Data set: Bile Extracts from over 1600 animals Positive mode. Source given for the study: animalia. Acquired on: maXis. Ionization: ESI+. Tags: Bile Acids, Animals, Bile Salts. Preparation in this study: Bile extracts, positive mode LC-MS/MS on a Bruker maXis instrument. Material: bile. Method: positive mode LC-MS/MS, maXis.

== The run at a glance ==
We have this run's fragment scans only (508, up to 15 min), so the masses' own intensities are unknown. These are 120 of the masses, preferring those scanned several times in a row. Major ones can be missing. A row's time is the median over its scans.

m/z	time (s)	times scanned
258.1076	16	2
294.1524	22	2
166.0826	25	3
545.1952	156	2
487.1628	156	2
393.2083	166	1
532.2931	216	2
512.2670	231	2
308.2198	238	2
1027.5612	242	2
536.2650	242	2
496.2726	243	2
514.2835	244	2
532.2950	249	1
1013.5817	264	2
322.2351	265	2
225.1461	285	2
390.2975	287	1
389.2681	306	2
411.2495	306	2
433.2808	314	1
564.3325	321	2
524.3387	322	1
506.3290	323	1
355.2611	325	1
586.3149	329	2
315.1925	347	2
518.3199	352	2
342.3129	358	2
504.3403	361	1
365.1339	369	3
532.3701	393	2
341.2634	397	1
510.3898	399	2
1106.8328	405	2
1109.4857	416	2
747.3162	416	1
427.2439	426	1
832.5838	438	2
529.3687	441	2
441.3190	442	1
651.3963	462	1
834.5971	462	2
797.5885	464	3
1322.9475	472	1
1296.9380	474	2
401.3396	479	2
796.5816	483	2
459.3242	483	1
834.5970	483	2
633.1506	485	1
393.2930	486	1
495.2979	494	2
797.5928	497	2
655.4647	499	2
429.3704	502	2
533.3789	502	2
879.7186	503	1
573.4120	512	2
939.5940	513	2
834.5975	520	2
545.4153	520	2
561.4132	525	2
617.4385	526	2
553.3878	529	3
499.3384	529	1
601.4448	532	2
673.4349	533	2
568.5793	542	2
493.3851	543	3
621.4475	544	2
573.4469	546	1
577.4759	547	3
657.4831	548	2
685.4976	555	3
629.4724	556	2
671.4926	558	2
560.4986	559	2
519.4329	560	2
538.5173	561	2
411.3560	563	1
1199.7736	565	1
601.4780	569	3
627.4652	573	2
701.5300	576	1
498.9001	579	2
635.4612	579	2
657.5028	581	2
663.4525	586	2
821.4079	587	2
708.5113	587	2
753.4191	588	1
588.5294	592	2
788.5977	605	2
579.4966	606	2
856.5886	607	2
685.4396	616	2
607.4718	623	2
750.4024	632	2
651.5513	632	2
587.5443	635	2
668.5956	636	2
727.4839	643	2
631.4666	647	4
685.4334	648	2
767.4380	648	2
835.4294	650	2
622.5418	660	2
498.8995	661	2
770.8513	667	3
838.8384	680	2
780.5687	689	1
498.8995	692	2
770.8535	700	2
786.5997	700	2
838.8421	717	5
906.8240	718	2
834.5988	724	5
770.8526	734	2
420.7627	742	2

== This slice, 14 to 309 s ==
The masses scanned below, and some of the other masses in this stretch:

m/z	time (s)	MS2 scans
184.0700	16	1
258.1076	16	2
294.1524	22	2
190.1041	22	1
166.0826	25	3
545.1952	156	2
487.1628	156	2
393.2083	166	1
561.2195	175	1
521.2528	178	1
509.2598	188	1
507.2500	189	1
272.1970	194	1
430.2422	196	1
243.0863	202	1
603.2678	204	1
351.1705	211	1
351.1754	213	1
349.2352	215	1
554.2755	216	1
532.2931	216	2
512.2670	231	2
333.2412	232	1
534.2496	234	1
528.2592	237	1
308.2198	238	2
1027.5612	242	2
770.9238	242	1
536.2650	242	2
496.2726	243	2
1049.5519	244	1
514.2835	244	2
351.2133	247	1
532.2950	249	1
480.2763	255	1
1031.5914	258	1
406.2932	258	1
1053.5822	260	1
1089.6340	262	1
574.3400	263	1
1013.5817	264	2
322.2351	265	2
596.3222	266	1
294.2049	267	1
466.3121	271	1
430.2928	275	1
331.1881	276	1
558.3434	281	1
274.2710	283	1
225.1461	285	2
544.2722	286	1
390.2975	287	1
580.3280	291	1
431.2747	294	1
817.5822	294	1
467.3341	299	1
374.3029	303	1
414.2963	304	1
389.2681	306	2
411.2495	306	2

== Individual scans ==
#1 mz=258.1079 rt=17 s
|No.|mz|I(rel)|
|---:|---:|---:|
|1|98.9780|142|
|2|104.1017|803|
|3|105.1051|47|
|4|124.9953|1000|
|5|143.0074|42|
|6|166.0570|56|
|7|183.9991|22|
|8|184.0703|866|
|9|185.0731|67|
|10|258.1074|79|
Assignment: Level 2: Glycero-3-phosphocholine | C8H20NO6P | [M+H]+ | C[N+](C)(C)CCOP(=O)([O-])OCC(O)CO. Class: Lipids and lipid-like molecules / Glycerophospholipids.

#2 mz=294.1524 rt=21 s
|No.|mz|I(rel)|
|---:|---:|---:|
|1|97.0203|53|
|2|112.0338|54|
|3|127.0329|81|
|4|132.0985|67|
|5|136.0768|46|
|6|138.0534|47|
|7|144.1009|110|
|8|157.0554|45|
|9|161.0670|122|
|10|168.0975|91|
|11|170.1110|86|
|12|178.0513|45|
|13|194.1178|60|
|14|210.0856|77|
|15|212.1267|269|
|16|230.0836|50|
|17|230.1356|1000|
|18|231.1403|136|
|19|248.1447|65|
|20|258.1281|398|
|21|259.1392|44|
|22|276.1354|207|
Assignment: Ion formula C12H24NO7+; adduct and structure open. This scan alone may not settle the call.

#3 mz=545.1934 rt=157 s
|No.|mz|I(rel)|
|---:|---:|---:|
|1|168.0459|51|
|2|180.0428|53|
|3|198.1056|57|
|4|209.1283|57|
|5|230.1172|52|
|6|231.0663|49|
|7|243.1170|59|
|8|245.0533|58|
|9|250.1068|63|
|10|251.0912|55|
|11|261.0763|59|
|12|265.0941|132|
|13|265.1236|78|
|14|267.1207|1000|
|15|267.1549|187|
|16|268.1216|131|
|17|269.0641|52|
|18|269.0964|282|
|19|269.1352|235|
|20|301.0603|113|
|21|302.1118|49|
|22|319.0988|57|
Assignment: Formula candidates: C27H33N2O8S+ 0.15.

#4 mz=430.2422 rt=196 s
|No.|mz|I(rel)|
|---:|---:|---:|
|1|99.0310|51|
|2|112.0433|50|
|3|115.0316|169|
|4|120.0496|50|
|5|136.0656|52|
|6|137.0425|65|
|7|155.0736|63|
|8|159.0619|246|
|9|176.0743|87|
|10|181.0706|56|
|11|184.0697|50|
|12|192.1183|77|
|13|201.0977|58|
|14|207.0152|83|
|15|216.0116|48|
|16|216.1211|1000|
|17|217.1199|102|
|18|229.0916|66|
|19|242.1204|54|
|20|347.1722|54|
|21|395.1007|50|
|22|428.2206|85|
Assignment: Likely COC(=O)CCC(=O)OCCN1C(C)(C)CC(OC(=O)CCC(=O)OC)CC1(C)C (C21H35NO8, [M+H]+). This scan alone may not settle the call. (p = 0.73).
Structure candidates for C21H35NO8 [M+H]+, most likely first:
- COC(=O)CCC(=O)OCCN1C(C)(C)CC(OC(=O)CCC(=O)OC)CC1(C)C: 0.73
- other: 0.27
Assigned peaks:
- m/z 181.0706 C6H13O6+
- m/z 216.0116 C7H6NO7+
- m/z 216.1211 C10H18NO4+
- m/z 217.1199 C14H17O2+
- m/z 229.0916 C7H17O8+

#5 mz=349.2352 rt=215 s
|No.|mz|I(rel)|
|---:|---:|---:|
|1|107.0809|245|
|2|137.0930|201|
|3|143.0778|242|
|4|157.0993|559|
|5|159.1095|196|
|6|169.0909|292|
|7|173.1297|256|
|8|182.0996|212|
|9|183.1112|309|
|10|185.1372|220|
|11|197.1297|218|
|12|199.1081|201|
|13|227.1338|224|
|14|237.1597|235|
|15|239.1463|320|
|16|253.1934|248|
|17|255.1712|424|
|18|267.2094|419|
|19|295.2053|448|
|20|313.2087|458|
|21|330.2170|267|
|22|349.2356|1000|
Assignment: Best ion formula, uncertain: C21H33O4+. Some main peaks are unassigned, so the spectrum may be mixed.

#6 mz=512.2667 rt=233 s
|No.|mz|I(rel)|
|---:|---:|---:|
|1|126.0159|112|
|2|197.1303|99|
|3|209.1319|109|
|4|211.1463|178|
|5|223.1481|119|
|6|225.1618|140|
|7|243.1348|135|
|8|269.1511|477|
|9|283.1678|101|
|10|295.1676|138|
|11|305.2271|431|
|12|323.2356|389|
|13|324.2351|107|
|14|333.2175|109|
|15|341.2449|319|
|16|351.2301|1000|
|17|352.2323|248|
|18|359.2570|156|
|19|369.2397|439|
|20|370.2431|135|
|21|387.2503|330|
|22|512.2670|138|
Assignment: Likely formula C26H41NO7S ([M+H]+, ion C26H42NO7S+). (p = 0.76). Likely class: Steroids and steroid derivatives.
Structure candidates for C26H41NO7S [M+H]+, most likely first:
- CC(CCC(=O)NCCS(=O)(=O)O)C1CCC2C3C(=O)CC4CC(O)CCC4(C)C3CC(=O)C12C (in silico): 0.13
- other: 0.87
Assigned peaks:
- m/z 197.1303 C15H17+
- m/z 209.1319 C16H17+
- m/z 211.1463 C16H19+
- m/z 223.1481 C17H19+
- m/z 225.1618 C17H21+
- m/z 269.1511 C18H21O2+
- m/z 283.1678 C19H23O2+
- m/z 323.2356 C23H31O+
- m/z 333.2175 C24H29O+
- m/z 341.2449 C23H33O2+ (C3H9NO5S lost)
- m/z 351.2301 C24H31O2+
- m/z 359.2570 C23H35O3+ (C3H7NO4S lost)
- m/z 369.2397 C24H33O3+
- m/z 387.2503 C24H35O4+ (C2H7NO3S lost)
- m/z 512.2670 precursor

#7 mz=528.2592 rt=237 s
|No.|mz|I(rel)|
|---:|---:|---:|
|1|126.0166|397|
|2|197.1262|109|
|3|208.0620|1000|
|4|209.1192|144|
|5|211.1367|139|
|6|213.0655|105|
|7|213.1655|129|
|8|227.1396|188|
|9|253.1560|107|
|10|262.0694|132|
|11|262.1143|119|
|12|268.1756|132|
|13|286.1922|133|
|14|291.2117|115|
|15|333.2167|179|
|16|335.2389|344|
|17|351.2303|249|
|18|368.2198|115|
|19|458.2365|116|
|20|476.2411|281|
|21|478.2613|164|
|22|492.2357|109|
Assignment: Best ion formula, uncertain: C26H42NO8S+. This scan alone may not settle the call. (p = 0.72).
Assigned peaks:
- m/z 209.1192 C9H21O3S+
- m/z 253.1560 C18H21O+
- m/z 268.1756 C11H26NO6+
- m/z 291.2117 C19H31S+
- m/z 351.2303 C24H31O2+
- m/z 368.2198 C23H30NO3+

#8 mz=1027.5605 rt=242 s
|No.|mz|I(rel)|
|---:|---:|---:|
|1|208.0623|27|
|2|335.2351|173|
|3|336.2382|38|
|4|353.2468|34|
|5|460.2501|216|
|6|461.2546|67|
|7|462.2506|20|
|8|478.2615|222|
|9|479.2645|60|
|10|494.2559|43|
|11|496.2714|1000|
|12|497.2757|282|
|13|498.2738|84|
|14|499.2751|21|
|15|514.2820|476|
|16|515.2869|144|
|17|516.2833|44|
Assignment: Ion formula C52H87N2O14S2+; adduct and structure open. (p = 0.99) Likely class: Steroids and steroid derivatives.

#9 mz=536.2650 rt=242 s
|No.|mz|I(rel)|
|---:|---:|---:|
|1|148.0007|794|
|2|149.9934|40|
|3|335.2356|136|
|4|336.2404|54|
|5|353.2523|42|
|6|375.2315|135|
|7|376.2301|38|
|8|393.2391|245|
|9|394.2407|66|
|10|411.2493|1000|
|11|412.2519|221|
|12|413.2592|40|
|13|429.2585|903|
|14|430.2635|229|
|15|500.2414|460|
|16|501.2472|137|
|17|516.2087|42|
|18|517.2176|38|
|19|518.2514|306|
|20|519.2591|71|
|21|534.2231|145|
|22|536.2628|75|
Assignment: C26H43NO7S, [M+Na]+: CC(CCC(=O)NCCS(=O)(=O)O)C1CCC2C3C(O)CC4CC(=O)CCC4(C)C3CC(O)C12C or an isomer (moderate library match).
Assigned peaks:
- m/z 148.0007 C5H3NNaO3+
- m/z 518.2514 C26H41NNaO6S+ (H2O lost)
- m/z 536.2628 precursor

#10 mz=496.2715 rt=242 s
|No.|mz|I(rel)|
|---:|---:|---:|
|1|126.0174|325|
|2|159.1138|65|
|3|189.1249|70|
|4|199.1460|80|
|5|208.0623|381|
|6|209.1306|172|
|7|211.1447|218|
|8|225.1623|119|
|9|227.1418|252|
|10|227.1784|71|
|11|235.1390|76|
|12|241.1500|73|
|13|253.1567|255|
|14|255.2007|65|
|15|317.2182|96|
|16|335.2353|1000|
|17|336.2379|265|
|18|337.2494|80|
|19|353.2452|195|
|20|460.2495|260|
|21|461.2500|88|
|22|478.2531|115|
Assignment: Appears at about the same time as scan 9, and the two masses fit one molecule, C26H43NO7S, as [M+Na]+ there and [M+H-H2O]+ here. The ion is then C26H42NO6S+.
Assigned peaks:
- m/z 126.0174 C5H4NO3+
- m/z 199.1460 C15H19+
- m/z 208.0623 C7H14NO4S+
- m/z 209.1306 C16H17+
- m/z 225.1623 C17H21+
- m/z 227.1418 C16H19O+
- m/z 227.1784 C17H23+
- m/z 253.1567 C18H21O+
- m/z 335.2353 C24H31O+
- m/z 337.2494 C24H33O+
- m/z 353.2452 C24H33O2+
- m/z 460.2495 C26H38NO4S+ (2 H2O lost)

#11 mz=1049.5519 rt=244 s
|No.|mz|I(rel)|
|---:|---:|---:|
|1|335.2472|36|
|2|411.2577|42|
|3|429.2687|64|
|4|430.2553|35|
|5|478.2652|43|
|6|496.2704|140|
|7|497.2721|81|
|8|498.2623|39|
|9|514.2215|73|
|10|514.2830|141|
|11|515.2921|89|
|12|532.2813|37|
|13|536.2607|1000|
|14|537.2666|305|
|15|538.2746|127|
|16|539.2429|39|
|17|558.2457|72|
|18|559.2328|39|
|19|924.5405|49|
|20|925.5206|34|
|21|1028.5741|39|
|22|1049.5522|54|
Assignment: Ion formula C52H86N2NaO14S2+; adduct and structure open. Some main peaks are unassigned, so the spectrum may be mixed.

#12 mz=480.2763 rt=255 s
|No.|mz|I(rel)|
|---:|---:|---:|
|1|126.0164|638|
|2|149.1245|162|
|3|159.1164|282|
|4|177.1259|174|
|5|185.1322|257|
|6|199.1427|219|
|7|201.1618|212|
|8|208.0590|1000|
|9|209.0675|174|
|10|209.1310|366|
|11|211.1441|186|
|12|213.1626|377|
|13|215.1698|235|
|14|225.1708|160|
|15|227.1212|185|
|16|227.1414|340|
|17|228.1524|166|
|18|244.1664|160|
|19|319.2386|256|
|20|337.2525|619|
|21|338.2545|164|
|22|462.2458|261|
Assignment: Best ion formula, uncertain: C26H42NO5S+. (p = 0.80). Likely class: Steroids and steroid derivatives.
Assigned peaks:
- m/z 159.1164 C12H15+
- m/z 177.1259 C12H17O+
- m/z 185.1322 C14H17+
- m/z 201.1618 C15H21+
- m/z 208.0590 C10H10NO4+
- m/z 209.1310 C16H17+
- m/z 213.1626 C16H21+
- m/z 227.1414 C16H19O+
- m/z 319.2386 C24H31+

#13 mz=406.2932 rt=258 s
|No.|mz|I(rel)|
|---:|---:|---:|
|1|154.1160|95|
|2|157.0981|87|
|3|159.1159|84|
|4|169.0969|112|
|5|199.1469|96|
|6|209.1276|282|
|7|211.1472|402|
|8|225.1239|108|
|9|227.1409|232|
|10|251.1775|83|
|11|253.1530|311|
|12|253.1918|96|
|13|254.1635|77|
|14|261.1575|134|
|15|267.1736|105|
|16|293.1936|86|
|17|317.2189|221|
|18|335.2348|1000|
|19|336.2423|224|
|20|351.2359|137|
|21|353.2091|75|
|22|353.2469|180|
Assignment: Likely formula C24H36O4 ([M+NH4]+, ion C24H40NO4+). (p = 0.76). Likely class: Steroids and steroid derivatives.
Structure candidates for C24H39NO4 [M+H]+, most likely first:
- CC(CCC(N)=O)C1CCC2C3C(O)CC4CC(O)C=CC4(C)C3CC(O)C12C: 0.08
- CC(CCC(N)=O)C1CCC2C3C(O)CC4CC(=O)CCC4(C)C3CC(O)C12C (in silico): 0.04
- other: 0.88
Assigned peaks:
- m/z 159.1159 C12H15+
- m/z 199.1469 C15H19+
- m/z 211.1472 C16H19+
- m/z 335.2348 C24H31O+
- m/z 353.2469 C24H33O2+ (2 H2O + NH3 lost)

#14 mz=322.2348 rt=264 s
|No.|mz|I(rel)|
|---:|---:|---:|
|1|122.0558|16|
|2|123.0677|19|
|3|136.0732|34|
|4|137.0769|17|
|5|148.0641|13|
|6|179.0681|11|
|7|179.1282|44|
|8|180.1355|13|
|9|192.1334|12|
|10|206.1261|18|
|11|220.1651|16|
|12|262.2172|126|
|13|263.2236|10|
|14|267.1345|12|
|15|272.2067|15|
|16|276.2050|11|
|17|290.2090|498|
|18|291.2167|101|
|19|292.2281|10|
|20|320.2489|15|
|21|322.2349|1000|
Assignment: Best ion formula, uncertain: C19H32NO3+. This scan alone may not settle the call. (p = 0.73).
Assigned peaks:
- m/z 262.2172 C17H28NO+ (C2H4O2 lost)
- m/z 290.2090 C18H28NO2+ (CH4O lost)
- m/z 322.2349 precursor

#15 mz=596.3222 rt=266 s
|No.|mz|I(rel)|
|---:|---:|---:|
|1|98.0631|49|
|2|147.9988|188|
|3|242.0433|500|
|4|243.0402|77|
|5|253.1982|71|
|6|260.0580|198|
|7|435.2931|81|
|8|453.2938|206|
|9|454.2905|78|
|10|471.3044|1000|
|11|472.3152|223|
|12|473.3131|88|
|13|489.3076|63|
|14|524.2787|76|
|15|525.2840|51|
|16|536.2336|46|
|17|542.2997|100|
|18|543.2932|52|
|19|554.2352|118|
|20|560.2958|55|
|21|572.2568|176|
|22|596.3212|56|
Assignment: Best ion formula, uncertain: C29H51NNaO8S+. (p = 0.61). Likely class: Steroids and steroid derivatives.
Assigned peaks:
- m/z 147.9988 C5H3NNaO3+
- m/z 253.1982 C16H29S+
- m/z 471.3044 C27H44NaO5+ (C2H7NO3S lost)
- m/z 596.3212 precursor

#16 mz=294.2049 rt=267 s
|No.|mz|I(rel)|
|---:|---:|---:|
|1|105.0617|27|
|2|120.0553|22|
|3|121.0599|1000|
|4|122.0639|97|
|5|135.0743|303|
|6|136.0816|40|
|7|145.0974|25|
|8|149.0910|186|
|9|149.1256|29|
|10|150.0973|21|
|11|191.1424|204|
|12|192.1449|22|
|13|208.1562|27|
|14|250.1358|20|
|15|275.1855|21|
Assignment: Ion formula C17H28NO3+; adduct and structure open. This scan alone may not settle the call. Some main peaks are unassigned, so the spectrum may be mixed.

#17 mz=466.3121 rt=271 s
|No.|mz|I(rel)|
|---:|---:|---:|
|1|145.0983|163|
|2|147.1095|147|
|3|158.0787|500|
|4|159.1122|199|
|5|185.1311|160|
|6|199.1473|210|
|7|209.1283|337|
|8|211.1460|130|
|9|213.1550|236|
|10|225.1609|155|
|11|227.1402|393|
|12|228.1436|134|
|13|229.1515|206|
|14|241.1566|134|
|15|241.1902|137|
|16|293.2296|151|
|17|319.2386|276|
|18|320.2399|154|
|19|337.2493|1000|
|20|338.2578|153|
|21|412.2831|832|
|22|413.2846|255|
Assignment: Best ion formula, uncertain: C26H44NO6+. This scan alone may not settle the call.

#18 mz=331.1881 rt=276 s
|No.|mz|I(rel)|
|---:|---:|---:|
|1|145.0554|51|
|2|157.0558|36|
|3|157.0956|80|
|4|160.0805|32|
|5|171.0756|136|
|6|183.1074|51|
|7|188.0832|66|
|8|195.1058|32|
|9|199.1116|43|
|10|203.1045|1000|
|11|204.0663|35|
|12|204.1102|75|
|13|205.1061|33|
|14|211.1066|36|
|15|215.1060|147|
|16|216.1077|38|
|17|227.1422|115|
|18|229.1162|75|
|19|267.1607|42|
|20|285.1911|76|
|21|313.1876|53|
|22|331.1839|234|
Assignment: Likely formula C20H26O4 ([M+H]+, ion C20H27O4+). (p = 0.79).
Assigned peaks:
- m/z 199.1116 C14H15O+ (C6H12O3 lost)
- m/z 203.1045 C13H15O2+ (C7H12O2 lost)
- m/z 215.1060 C14H15O2+ (C6H12O2 lost)
- m/z 227.1422 C16H19O+ (C4H8O3 lost)
- m/z 267.1607 C15H23O4+ (C5H4 lost)

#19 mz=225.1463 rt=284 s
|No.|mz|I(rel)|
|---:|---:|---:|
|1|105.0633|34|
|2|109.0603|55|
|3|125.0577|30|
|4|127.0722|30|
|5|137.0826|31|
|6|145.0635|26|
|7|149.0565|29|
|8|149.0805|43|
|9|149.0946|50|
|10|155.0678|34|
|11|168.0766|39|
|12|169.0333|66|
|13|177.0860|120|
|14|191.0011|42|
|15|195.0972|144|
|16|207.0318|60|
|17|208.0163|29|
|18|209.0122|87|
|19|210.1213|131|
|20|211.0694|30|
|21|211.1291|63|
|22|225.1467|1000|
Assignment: Ion formula C13H21O3+; adduct and structure open. This scan alone may not settle the call.

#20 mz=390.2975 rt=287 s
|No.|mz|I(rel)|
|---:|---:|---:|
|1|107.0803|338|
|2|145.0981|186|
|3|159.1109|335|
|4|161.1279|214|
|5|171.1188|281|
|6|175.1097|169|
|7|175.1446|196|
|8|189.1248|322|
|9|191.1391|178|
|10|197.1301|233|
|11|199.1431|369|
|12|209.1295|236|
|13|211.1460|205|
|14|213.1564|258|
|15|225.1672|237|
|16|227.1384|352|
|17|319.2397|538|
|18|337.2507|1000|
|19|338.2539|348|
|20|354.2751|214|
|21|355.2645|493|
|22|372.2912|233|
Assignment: Ion formula C24H40NO3+; adduct and structure open. This scan alone may not settle the call. Some main peaks are unassigned, so the spectrum may be mixed.

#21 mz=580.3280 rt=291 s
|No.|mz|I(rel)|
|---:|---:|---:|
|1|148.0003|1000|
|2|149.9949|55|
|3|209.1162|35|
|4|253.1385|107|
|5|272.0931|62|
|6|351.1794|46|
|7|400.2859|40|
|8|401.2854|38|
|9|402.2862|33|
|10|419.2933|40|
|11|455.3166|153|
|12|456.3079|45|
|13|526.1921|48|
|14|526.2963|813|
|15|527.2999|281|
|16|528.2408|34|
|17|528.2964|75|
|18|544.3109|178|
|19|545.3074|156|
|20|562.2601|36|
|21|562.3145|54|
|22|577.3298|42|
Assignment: Likely formula C29H51NO7S ([M+Na]+, ion C29H51NNaO7S+). (p = 0.94). Likely class: Steroids and steroid derivatives.
Assigned peaks:
- m/z 148.0003 C5H3NNaO3+
- m/z 253.1385 C12H22NaO4+
- m/z 562.3145 C29H49NNaO6S+ (H2O lost)

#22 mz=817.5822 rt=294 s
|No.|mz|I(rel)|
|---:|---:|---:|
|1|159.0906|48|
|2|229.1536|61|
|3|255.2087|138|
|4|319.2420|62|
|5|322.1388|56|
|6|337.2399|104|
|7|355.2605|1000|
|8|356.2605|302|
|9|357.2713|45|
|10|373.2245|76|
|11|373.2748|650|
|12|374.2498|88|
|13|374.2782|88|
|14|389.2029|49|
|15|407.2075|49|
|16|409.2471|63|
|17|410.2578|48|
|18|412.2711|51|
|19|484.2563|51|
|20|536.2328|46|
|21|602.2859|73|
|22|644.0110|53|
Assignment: Ion formula C48H81O10+; adduct and structure open. (p = 1.00). Likely class: Steroids and steroid derivatives.
Assigned peaks:
- m/z 255.2087 C19H27+
- m/z 319.2420 C24H31+
- m/z 337.2399 C20H33O4+
- m/z 355.2605 C24H35O2+
- m/z 373.2245 C19H33O7+
- m/z 373.2748 C24H37O3+
- m/z 407.2075 C22H31O7+

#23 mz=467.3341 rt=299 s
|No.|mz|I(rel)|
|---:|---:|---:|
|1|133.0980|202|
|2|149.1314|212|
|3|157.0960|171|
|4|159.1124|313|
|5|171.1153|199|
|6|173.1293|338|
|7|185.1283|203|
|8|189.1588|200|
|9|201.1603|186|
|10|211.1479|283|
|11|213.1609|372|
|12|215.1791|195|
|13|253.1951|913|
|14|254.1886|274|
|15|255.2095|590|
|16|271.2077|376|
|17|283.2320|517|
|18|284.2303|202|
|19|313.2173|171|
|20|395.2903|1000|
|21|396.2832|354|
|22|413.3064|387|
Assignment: Tentatively CC(CCC(O)C(C)C(=O)O)C1CCC2C3C(O)CC4CC(O)CCC4(C)C3CC(O)C12C or a related isomer (C27H46O6, [M+H]+). Some main peaks are unassigned, so the spectrum may be mixed.

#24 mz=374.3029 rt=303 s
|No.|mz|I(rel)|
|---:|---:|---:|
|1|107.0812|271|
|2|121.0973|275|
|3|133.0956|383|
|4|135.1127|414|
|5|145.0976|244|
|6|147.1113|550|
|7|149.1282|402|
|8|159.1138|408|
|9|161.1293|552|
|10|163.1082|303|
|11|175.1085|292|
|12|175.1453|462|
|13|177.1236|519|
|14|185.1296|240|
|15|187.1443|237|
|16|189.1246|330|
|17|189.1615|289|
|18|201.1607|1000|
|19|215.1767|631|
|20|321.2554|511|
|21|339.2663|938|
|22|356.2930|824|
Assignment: Ion formula C24H40NO2+; adduct and structure open. This scan alone may not settle the call. Some main peaks are unassigned, so the spectrum may be mixed.

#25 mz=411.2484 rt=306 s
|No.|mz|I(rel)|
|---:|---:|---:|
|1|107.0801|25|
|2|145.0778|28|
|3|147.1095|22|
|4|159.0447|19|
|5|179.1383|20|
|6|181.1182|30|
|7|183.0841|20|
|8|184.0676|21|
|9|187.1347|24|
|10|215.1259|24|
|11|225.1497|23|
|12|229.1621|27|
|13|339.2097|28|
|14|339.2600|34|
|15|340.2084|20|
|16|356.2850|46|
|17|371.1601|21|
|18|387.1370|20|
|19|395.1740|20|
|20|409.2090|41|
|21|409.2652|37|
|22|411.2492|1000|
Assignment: Ion formula C24H36NaO4+; adduct and structure open. Another ion of the same compound would help confirm this.

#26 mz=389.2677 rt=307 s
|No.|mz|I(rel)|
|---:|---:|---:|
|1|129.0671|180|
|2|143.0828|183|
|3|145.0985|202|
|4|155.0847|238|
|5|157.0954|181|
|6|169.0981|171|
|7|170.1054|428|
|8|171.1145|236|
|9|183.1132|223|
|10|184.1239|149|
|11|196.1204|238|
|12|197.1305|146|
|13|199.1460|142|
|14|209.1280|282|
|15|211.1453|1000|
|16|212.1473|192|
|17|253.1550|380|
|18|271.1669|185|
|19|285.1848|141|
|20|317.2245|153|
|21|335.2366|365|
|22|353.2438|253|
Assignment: Ion formula C24H37O4+; adduct and structure open. This scan alone may not settle the call. Some main peaks are unassigned, so the spectrum may be mixed.

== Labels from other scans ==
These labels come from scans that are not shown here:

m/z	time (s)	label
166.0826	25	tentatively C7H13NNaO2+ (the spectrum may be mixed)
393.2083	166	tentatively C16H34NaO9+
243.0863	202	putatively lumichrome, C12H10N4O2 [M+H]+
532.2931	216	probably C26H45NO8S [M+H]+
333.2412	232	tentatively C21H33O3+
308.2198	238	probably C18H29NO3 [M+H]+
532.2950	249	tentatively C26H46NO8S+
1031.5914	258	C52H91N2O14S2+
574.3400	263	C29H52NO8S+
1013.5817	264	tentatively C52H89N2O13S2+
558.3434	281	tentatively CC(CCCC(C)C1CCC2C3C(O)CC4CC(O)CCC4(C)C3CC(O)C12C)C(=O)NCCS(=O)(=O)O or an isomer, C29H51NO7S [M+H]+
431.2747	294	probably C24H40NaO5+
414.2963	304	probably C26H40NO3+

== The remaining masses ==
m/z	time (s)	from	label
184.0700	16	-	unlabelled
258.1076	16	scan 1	putatively Glycero-3-phosphocholine, C8H20NO6P [M+H]+
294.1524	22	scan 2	probably C12H24NO7+
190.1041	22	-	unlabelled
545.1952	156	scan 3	unlabelled
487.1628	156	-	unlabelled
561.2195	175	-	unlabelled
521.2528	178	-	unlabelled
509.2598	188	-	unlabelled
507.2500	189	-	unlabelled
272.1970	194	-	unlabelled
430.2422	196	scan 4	likely COC(=O)CCC(=O)OCCN1C(C)(C)CC(OC(=O)CCC(=O)OC)CC1(C)C, C21H35NO8 [M+H]+, usually a lab contaminant
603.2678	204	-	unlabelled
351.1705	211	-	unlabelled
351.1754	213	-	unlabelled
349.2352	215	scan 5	tentatively C21H33O4+ (the spectrum may be mixed)
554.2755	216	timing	probably [M+Na]+ of the molecule that gives 532.2931 (C26H45NO8S)
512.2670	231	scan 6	probably C26H41NO7S [M+H]+
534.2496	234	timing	probably [M+Na]+ of the molecule that gives 512.2670 (C26H41NO7S)
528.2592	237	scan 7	tentatively C26H42NO8S+
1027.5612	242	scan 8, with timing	probably [2M+H]+ of the molecule that gives 536.2650 (C26H43NO7S)
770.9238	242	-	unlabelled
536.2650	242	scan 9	tentatively CC(CCC(=O)NCCS(=O)(=O)O)C1CCC2C3C(O)CC4CC(=O)CCC4(C)C3CC(O)C12C or an isomer, C26H43NO7S [M+Na]+
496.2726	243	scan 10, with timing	probably [M+H-H2O]+ of the molecule that gives 536.2650 (C26H43NO7S)
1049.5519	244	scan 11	probably C52H86N2NaO14S2+ (the spectrum may be mixed)
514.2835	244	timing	probably [M+H]+ of the molecule that gives 536.2650 (C26H43NO7S)
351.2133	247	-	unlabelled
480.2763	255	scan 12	tentatively C26H42NO5S+
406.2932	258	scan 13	probably C24H36O4 [M+NH4]+
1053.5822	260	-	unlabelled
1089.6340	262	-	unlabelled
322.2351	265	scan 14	tentatively C19H32NO3+
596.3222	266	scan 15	tentatively C29H51NNaO8S+
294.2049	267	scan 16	probably C17H28NO3+ (the spectrum may be mixed)
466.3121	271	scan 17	tentatively C26H44NO6+
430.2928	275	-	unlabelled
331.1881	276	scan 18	probably C20H26O4 [M+H]+
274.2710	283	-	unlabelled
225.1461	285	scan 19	probably C13H21O3+
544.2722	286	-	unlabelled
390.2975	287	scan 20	probably C24H40NO3+ (the spectrum may be mixed)
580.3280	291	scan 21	probably C29H51NO7S [M+Na]+
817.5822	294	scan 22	C48H81O10+
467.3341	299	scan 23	tentatively CC(CCC(O)C(C)C(=O)O)C1CCC2C3C(O)CC4CC(O)CCC4(C)C3CC(O)C12C or an isomer, C27H46O6 [M+H]+ (the spectrum may be mixed)
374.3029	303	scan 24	probably C24H40NO2+ (the spectrum may be mixed)
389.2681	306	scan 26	probably C24H37O4+ (the spectrum may be mixed)
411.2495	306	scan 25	probably C24H36NaO4+

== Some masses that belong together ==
- At 216 s, 2 masses probably come from one molecule, C26H45NO8S: 532.2931 [M+H]+ and 554.2755 [M+Na]+.
- At 231 s, 2 masses probably come from one molecule, C26H41NO7S: 512.2670 [M+H]+ and 534.2496 [M+Na]+.
- At 242 s, 4 masses probably come from one molecule, tentatively CC(CCC(=O)NCCS(=O)(=O)O)C1CCC2C3C(O)CC4CC(=O)CCC4(C)C3CC(O)C12C or an isomer (C26H43NO7S): 536.2650 [M+Na]+, 514.2835 [M+H]+, 496.2726 [M+H-H2O]+ and 1027.5612 [2M+H]+.